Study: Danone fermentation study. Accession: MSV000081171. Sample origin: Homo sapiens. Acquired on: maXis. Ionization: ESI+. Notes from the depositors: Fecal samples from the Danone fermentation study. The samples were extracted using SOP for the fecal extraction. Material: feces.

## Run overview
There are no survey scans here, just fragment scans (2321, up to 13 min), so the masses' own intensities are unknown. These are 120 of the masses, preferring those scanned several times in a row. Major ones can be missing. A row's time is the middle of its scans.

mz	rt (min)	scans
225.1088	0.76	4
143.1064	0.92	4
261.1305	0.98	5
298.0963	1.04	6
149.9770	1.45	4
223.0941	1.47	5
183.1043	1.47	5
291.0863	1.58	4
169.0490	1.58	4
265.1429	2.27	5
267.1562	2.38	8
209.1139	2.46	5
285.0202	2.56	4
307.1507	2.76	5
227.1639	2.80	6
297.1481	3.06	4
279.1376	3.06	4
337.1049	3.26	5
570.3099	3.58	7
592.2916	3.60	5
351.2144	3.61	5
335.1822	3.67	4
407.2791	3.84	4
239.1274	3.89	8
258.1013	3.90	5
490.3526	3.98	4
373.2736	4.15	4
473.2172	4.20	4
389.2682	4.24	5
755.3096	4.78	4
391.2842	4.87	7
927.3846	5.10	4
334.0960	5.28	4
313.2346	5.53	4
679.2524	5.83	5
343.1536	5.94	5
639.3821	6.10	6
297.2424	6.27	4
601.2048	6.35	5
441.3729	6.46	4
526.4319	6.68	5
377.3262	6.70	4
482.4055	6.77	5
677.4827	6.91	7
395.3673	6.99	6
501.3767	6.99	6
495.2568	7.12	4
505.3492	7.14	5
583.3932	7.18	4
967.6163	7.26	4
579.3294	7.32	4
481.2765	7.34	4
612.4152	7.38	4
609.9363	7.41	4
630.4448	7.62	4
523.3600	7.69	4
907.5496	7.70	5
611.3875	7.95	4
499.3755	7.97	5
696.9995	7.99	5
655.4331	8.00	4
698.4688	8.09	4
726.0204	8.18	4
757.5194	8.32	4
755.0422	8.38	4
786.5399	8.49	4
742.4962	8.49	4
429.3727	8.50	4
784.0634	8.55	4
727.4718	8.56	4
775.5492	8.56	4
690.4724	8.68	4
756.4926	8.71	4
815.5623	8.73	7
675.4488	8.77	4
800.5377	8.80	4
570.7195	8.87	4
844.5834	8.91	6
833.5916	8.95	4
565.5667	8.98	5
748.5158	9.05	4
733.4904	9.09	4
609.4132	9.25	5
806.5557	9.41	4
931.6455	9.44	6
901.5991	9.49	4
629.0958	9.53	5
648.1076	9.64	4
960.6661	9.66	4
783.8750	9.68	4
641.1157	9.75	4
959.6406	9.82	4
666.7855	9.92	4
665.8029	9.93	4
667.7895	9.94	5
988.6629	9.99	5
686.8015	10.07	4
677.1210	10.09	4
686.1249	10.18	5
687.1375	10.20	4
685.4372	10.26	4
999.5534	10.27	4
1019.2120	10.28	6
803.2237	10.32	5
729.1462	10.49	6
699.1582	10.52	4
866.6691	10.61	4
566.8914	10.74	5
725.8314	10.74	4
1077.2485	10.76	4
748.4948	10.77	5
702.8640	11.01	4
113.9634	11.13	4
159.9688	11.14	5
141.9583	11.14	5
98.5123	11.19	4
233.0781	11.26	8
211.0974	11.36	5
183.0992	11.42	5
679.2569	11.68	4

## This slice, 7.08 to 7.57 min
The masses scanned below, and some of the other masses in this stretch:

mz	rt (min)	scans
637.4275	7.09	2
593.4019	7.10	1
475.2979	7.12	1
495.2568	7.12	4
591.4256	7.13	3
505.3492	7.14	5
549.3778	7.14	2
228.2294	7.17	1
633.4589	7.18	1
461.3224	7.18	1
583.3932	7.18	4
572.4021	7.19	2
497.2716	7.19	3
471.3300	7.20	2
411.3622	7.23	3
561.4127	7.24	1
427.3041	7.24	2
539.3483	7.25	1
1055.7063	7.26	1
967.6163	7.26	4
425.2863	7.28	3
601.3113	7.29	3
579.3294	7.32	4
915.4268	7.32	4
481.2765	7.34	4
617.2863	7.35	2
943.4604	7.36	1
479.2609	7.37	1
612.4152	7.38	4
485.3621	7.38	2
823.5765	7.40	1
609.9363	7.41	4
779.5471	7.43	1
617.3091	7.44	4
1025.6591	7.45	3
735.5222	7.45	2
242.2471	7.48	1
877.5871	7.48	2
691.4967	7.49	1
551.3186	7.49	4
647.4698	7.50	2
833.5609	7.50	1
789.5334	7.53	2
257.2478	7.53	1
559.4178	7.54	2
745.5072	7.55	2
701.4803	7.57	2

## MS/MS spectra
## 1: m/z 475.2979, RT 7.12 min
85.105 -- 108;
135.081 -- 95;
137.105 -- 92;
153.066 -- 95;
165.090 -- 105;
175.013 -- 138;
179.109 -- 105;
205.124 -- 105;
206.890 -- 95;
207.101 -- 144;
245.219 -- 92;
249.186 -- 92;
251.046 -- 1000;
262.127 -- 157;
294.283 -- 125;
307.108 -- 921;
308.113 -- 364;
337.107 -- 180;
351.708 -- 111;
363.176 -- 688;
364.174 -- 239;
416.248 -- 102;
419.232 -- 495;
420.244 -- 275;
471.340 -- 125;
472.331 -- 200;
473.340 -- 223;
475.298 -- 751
Ion formula probably C28H44O4P+.

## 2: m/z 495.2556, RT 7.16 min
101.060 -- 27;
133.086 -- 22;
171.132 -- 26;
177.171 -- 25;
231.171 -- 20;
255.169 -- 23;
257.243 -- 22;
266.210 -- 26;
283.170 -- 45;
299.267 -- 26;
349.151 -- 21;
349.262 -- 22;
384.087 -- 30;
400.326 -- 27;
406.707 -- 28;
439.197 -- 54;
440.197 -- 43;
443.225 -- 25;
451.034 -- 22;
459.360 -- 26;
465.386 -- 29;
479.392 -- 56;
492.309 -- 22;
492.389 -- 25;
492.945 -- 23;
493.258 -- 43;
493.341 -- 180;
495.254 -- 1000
By mass alone: 133.086 C6H13O3+, 101.060 C5H9O2+. No formula scored well. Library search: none.

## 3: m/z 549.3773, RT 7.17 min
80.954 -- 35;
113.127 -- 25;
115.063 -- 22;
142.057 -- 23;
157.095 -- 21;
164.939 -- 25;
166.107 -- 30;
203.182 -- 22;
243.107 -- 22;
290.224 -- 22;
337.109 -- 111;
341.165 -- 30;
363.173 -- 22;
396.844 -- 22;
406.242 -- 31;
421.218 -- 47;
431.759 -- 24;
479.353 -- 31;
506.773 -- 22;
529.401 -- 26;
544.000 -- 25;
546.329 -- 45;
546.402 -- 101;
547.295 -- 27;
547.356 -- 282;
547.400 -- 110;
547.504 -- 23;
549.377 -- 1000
Ion formula probably C32H53O7+. A better scan would help confirm this.

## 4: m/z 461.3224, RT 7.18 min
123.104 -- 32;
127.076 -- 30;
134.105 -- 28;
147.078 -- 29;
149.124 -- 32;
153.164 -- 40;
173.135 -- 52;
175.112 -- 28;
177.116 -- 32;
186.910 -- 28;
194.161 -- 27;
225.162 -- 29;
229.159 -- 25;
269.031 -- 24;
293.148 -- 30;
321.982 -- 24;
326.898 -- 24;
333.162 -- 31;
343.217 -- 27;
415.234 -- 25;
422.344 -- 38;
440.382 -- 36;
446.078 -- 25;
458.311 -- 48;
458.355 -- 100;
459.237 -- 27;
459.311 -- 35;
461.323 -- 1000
By mass alone: 153.164 C11H21+, 127.076 C7H11O2+. No formula scored well. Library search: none.

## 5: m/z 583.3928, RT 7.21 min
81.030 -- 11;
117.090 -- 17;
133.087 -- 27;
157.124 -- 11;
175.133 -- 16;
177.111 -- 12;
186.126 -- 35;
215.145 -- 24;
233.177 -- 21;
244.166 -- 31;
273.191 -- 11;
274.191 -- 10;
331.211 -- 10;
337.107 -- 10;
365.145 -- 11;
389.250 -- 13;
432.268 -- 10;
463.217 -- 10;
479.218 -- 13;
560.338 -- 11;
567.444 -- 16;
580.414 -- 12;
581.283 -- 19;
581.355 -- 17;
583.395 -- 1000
Ion formula probably C34H56NaO6+. Another ion of the same compound would help confirm this.

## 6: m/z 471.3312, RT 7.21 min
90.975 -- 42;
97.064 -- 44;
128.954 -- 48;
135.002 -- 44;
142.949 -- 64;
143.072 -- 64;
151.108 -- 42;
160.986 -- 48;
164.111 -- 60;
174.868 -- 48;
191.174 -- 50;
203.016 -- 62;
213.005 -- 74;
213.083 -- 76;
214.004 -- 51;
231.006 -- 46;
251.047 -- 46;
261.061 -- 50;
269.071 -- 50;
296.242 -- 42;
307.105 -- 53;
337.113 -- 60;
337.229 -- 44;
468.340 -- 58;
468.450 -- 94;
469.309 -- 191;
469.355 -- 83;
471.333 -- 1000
Ion formula probably C26H47O7+.

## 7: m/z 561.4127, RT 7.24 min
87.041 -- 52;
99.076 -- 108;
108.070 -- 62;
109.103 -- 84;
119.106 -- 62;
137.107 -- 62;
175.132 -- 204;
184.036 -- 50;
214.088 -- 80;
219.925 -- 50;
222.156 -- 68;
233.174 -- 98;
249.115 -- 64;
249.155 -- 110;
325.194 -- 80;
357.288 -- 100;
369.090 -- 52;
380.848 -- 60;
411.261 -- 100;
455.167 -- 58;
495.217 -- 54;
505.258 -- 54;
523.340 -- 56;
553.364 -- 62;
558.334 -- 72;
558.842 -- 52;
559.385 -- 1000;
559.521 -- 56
Ion formula probably C34H57O6+. A better scan would help confirm this. Much of the strong signal is not assigned to this ion.

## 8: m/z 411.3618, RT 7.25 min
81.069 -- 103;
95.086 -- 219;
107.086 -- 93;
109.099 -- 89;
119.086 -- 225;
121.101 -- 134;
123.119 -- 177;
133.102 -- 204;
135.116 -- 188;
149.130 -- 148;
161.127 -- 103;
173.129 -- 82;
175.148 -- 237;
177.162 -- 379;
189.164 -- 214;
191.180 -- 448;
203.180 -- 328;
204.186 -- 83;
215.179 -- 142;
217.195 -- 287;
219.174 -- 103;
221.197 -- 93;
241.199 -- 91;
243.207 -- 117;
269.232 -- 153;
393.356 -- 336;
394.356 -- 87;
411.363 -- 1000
C29H47O+; most likely C29H46O as [M+H]+. No structure assigned.
Chance of each structure for C29H46O [M+H]+: CC1(C)CCC2CCC3(C)C(=CCC4C5(C)CCC(=O)C(C)(C)C5CCC43C)C2C1: 12%; none of these: 88%
Annotated peaks: 95.086: C7H11+; 119.086: C9H11+; 121.101: C9H13+; 133.102: C10H13+; 135.116: C10H15+; 175.148: C13H19+; 189.164: C14H21+; 191.180: C14H23+; 203.180: C15H23+; 204.186: C15H24+•; 215.179: C16H23+; 217.195: C16H25+; 219.174: C15H23O+; 411.363: C29H47O+ precursor

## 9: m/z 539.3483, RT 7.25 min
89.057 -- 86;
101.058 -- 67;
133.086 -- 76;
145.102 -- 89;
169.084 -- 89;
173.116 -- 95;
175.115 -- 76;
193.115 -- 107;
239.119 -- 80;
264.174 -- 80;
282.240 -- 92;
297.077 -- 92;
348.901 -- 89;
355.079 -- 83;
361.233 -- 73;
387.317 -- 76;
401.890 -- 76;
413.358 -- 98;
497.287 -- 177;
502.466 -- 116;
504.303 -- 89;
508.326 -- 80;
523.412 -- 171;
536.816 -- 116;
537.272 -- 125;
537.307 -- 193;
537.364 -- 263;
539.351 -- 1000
By mass alone: 133.086 C6H13O3+. Often a marker: 133.086 (polyethylene glycol unit); isomers are possible. No formula scored well. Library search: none.

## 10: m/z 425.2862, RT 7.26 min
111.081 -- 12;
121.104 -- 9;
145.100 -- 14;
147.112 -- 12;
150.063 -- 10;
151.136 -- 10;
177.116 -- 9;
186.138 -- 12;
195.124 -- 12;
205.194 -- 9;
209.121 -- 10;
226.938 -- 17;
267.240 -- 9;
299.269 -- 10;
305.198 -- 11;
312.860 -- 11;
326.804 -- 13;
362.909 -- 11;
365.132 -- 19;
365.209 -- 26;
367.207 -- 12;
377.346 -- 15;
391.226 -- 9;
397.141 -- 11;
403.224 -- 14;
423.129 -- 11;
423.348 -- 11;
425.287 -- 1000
Ion formula probably C22H42NaO6+. A better scan would help confirm this.

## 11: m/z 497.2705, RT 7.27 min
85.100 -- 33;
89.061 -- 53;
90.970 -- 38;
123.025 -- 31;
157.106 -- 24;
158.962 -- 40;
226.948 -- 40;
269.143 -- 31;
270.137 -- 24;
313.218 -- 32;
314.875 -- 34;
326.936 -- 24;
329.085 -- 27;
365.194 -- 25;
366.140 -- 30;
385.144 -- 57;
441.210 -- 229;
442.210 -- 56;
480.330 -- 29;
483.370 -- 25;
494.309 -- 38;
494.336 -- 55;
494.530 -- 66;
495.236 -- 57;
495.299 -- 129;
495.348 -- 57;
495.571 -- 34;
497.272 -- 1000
Ion formula probably C28H42NaO4S+. A better scan would help confirm this.

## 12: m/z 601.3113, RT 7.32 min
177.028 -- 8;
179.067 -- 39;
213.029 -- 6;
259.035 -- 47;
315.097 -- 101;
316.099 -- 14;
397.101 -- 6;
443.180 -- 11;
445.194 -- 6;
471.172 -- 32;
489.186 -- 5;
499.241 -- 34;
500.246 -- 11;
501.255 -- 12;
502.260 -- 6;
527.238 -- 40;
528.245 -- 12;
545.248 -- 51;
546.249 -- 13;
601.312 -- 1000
C28H51NaO10P+; most likely C28H51O10P as [M+Na]+. No structure assigned.
Annotated peaks: 177.028: C4H11NaO4P+; 179.067: C8H12NaO3+; 213.029: C7H11NaO4P+; 259.035: C8H13NaO6P+; 443.180: C19H33NaO8P+; 445.194: C19H35NaO8P+; 489.186: C20H35NaO10P+; 499.241: C23H41NaO8P+; 527.238: C24H41NaO9P+ (C4H10O lost); 528.245: C24H42NaO9P+•; 545.248: C24H43NaO10P+ (C4H8 lost); 601.312: C28H51NaO10P+ precursor

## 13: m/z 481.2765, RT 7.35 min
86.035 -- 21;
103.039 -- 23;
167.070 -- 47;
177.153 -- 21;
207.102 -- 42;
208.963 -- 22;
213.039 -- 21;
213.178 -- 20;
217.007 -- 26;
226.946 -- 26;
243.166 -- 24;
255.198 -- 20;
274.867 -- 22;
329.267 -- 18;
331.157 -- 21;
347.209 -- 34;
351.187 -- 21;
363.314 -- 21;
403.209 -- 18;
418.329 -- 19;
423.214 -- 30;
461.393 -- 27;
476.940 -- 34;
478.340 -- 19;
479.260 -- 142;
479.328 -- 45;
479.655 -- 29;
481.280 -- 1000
Ion formula probably C24H42NaO8+. Another ion of the same compound would help confirm this.

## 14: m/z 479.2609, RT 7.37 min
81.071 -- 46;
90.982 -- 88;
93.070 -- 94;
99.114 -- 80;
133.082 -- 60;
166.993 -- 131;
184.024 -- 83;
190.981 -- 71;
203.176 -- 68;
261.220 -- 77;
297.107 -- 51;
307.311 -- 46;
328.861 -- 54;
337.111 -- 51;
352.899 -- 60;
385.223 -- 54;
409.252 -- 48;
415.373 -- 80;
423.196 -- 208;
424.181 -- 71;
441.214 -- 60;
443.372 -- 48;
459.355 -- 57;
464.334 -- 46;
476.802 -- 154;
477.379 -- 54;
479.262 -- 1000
Ion formula probably C24H40NaO8+. A better scan would help confirm this.

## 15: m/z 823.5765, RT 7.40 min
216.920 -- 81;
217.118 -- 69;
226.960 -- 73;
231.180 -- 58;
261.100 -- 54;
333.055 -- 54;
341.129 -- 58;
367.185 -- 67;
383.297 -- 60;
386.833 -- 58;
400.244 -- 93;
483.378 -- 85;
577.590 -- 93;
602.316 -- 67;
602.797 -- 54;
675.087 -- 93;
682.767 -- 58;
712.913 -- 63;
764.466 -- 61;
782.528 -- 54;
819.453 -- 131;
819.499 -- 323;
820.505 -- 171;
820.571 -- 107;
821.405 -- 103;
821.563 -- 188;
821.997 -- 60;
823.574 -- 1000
No formula scored well. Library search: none.

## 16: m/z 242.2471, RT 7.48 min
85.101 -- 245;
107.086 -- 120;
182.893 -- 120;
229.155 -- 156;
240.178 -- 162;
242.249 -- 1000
The ion is C15H32NO+. A better scan would help confirm this.

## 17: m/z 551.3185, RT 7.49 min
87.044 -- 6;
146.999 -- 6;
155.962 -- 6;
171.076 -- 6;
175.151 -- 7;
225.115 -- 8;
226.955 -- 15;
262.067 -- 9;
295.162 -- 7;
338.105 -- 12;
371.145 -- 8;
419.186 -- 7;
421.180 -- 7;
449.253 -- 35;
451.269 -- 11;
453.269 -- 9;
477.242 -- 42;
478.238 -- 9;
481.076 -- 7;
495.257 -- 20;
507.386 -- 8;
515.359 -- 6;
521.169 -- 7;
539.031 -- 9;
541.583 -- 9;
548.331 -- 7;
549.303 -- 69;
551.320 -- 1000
Ion formula probably C28H48NaO9+. Another ion of the same compound would help confirm this.

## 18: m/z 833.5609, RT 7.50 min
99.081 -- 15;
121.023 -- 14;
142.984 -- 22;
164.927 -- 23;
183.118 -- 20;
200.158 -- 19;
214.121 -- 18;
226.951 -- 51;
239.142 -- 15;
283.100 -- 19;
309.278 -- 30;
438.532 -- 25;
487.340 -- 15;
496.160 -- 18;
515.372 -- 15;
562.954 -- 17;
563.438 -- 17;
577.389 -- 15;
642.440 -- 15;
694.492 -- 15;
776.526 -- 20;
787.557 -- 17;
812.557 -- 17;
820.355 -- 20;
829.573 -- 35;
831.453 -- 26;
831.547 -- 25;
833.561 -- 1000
Ion formula probably C42H82NaO14+. Another ion of the same compound would help confirm this.

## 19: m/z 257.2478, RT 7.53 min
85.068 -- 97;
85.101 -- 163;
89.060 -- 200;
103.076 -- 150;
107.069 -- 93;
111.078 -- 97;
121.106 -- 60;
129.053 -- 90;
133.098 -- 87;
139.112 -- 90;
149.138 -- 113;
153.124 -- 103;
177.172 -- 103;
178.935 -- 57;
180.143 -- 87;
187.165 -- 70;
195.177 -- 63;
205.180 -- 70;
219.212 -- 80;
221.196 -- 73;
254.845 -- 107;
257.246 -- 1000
C16H33O2+; most likely C16H32O2 as [M+H]+. No structure assigned.

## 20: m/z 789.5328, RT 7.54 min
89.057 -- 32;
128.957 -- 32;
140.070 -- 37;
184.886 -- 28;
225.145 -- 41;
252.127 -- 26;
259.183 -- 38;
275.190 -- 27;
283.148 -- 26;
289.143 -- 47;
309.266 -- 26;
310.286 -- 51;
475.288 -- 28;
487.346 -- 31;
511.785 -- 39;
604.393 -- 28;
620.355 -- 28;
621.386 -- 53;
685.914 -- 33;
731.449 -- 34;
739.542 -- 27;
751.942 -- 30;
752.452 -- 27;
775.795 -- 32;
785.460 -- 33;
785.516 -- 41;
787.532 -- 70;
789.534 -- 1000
Ion formula probably C40H78NaO13+. Another ion of the same compound would help confirm this.

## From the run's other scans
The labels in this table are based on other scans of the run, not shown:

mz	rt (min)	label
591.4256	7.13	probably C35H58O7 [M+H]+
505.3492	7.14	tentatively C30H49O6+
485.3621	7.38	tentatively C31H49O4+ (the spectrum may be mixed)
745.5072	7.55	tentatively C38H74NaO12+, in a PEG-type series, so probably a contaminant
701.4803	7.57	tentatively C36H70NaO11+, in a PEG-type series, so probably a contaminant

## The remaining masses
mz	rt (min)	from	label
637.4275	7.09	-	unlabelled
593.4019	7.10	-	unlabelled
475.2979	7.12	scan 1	tentatively C28H44O4P+
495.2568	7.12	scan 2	unlabelled
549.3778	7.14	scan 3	tentatively C32H53O7+
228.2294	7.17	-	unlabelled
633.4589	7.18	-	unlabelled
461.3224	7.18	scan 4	unlabelled
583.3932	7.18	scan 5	tentatively C34H56NaO6+
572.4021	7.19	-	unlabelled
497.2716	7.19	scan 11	tentatively C28H42NaO4S+
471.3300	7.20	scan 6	tentatively C26H47O7+
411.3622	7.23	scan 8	probably C29H46O [M+H]+
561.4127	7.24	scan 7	tentatively C34H57O6+ (the spectrum may be mixed)
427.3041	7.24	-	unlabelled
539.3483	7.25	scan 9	unlabelled
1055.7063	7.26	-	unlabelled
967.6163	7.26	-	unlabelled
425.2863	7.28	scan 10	tentatively C22H42NaO6+
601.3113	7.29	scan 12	probably C28H51O10P [M+Na]+
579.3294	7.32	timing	probably [M+H]+ of the molecule that gives 601.3113 (C28H51O10P)
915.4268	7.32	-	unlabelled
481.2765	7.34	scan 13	tentatively C24H42NaO8+
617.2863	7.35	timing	probably [M+K]+ of the molecule that gives 601.3113 (C28H51O10P)
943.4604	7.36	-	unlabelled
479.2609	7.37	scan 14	tentatively C24H40NaO8+
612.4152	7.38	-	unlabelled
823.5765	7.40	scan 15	unlabelled
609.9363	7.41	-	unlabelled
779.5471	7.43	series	probably a PEG-type polymer or detergent, one of a series 44.026 Da apart in neutral mass
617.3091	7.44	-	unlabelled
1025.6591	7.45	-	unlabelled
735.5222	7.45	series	probably a PEG-type polymer or detergent, one of a series 44.026 Da apart in neutral mass
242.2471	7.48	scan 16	probably C15H32NO+
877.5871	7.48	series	probably a PEG-type polymer or detergent, one of a series 44.026 Da apart in neutral mass
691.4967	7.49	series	probably a PEG-type polymer or detergent, one of a series 44.026 Da apart in neutral mass
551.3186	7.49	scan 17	tentatively C28H48NaO9+
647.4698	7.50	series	probably a PEG-type polymer or detergent, one of a series 44.026 Da apart in neutral mass
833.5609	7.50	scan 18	tentatively C42H82NaO14+, in a PEG-type series, so probably a contaminant
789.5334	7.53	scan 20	tentatively C40H78NaO13+, in a PEG-type series, so probably a contaminant
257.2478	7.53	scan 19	probably C16H32O2 [M+H]+
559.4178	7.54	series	probably a PEG-type polymer or detergent, one of a series 44.026 Da apart in neutral mass

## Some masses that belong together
- At 7.29 min, 3 masses probably come from one molecule, C28H51O10P: 601.3113 [M+Na]+, 579.3294 [M+H]+ and 617.2863 [M+K]+.